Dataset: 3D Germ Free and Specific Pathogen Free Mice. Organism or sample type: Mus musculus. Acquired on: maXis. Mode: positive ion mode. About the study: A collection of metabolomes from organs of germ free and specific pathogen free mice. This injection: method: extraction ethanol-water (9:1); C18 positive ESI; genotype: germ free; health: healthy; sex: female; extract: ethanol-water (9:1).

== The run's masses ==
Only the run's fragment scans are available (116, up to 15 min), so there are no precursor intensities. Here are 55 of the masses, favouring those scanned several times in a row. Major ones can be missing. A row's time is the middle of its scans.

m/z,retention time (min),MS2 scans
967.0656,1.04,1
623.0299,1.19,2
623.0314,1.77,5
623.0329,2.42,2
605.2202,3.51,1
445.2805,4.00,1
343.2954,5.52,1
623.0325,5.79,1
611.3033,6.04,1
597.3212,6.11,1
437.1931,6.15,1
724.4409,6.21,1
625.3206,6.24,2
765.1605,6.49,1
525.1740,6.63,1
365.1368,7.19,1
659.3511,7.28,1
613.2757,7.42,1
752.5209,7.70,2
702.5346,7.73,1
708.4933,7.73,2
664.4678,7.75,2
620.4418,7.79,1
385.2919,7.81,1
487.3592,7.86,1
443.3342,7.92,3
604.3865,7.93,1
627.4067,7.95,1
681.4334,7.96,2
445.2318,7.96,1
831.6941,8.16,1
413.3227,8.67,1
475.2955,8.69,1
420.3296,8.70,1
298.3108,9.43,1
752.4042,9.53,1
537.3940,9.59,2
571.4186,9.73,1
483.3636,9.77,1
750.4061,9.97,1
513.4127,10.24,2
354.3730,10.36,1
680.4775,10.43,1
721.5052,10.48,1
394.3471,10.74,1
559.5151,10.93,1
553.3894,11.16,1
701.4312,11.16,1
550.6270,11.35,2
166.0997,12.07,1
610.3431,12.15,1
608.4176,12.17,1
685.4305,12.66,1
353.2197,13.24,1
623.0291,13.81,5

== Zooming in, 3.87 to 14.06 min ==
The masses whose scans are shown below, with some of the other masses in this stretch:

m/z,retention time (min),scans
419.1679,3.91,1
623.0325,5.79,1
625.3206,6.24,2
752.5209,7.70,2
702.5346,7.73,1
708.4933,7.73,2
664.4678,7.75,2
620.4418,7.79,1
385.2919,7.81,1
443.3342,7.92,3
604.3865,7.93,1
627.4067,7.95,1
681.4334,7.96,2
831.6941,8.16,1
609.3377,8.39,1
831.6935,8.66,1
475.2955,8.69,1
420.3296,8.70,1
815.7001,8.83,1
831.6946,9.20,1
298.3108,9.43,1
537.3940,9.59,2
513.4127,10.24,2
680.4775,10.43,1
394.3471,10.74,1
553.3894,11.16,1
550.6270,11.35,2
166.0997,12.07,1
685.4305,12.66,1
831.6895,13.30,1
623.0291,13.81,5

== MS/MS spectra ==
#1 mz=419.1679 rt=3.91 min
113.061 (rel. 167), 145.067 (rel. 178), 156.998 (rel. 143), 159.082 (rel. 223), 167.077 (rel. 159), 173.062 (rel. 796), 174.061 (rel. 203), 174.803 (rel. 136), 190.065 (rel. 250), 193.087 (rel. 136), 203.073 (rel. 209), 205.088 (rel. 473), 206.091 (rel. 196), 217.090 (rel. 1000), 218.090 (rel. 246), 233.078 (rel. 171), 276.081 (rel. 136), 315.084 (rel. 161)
Ion formula probably C22H27O8+. Much of the strong signal is not assigned to this ion.

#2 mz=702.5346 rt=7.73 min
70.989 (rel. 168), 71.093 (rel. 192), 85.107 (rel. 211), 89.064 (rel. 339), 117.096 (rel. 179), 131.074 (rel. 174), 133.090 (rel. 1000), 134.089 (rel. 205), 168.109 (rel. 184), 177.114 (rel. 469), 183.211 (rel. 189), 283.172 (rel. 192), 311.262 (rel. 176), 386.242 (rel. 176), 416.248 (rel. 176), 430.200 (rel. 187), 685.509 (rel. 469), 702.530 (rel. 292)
Ion formula probably C35H76NO12+. The call may need more than this one scan.

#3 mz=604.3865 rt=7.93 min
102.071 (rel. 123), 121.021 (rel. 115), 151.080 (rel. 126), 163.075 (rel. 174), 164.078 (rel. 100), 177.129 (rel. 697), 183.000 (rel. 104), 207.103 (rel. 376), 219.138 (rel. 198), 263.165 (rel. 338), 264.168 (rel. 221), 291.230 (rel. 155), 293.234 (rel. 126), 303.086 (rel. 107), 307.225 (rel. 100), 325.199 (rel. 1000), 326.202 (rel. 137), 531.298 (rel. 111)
Ion formula probably C34H54NO8+. This scan alone may not settle the call.

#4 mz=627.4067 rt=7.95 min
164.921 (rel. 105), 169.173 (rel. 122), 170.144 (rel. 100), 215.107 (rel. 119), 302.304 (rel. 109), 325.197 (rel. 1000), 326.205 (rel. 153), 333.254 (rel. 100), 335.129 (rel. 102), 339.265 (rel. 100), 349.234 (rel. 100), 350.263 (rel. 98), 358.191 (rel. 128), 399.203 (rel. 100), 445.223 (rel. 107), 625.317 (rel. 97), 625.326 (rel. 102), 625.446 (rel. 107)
Unassigned.

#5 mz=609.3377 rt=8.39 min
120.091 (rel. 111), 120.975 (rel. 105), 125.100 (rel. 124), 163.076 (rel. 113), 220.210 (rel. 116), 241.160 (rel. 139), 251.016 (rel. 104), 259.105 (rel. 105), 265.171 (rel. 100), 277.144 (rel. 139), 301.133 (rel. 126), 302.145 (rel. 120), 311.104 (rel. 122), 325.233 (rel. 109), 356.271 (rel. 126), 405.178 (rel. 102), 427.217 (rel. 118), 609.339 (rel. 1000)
Ion formula probably C34H50NaO8+. Another ion of the same compound would help confirm this.

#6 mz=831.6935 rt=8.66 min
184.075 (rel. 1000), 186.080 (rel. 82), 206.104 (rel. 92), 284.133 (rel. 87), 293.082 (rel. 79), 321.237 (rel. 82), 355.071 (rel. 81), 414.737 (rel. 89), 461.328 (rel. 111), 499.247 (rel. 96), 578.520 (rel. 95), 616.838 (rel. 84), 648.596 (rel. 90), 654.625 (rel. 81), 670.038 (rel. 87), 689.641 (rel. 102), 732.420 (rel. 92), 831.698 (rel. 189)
A weak lead: SM 42:0;O4, C47H97N2O8P, [M+H-H2O]+.
Peaks: 831.698 precursor | 184.075 C12H10NO+

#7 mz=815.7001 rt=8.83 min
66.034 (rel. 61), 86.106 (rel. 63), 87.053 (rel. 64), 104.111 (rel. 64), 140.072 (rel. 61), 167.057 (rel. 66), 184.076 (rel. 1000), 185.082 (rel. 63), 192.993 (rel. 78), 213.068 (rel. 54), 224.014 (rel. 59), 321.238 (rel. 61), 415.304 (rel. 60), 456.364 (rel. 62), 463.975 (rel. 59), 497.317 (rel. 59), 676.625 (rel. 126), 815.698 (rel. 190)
Likely the lipid SM 42:1;O2 (C47H95N2O6P, [M+H]+).
Peaks: 815.698 precursor | 213.068 C10H14O3P+ | 184.076 C12H10NO+ | 167.057 C4H12N2O3P+ | 66.034 C4H4N+

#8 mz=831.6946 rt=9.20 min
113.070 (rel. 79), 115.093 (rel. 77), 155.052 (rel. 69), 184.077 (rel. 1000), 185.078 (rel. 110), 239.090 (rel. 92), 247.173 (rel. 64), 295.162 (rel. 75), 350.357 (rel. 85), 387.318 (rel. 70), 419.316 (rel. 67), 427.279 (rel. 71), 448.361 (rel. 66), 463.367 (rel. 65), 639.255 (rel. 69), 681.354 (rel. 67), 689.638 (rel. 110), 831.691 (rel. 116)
Likely the lipid SM 42:1;O3 (C47H95N2O7P, [M+H]+).
Peaks: 831.691 precursor | 463.367 C24H52N2O4P+ | 184.077 C12H10NO+

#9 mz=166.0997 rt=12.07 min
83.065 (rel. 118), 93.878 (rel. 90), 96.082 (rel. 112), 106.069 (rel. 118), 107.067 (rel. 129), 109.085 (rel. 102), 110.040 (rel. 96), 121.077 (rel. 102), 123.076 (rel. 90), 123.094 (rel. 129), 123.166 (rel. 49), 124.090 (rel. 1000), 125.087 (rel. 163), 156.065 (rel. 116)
Losses from the precursor: C2H2O to 124.090, HNCO to 123.094, CH3NO to 121.077.

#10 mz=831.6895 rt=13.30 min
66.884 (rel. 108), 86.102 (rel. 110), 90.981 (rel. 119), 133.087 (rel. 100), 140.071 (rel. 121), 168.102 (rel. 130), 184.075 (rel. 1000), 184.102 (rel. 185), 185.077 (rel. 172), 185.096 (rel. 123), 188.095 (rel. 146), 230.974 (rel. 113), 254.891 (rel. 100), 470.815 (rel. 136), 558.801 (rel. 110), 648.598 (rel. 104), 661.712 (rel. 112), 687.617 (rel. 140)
Small ions: 140.071 C7H10NO2+, 133.087 C6H13O3+.

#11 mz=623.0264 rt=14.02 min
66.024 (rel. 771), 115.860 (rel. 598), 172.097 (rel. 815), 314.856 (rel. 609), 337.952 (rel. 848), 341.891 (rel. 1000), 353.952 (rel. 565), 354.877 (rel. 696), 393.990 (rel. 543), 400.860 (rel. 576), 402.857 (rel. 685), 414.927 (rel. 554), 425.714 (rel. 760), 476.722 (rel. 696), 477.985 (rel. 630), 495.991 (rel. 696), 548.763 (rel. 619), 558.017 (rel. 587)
Reads as inorganic or metal-containing ion.

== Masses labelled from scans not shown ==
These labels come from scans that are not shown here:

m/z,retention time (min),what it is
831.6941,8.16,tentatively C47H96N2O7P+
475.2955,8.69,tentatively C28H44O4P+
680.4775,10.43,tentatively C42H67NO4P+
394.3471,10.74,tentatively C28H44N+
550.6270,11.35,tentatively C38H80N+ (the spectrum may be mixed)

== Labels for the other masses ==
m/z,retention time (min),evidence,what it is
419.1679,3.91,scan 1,tentatively C22H27O8+ (the spectrum may be mixed)
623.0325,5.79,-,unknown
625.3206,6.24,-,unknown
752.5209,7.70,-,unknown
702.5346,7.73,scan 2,tentatively C35H76NO12+
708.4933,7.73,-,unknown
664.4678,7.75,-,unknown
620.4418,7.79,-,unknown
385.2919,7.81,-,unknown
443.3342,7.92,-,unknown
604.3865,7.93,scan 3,tentatively C34H54NO8+
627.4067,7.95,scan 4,unknown
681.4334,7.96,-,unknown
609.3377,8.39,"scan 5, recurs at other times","tentatively C34H50NaO8+ (perhaps background, or a peak's tail)"
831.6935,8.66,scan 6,"tentatively SM 42:0;O4, C47H97N2O8P [M+H-H2O]+"
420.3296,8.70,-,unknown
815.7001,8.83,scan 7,"likely SM 42:1;O2, C47H95N2O6P [M+H]+"
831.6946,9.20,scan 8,"likely SM 42:1;O3, C47H95N2O7P [M+H]+"
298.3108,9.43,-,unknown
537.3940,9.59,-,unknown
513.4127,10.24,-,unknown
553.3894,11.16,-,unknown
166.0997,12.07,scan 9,unknown
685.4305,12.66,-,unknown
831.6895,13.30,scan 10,unknown
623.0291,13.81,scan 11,probably an inorganic or metal-containing ion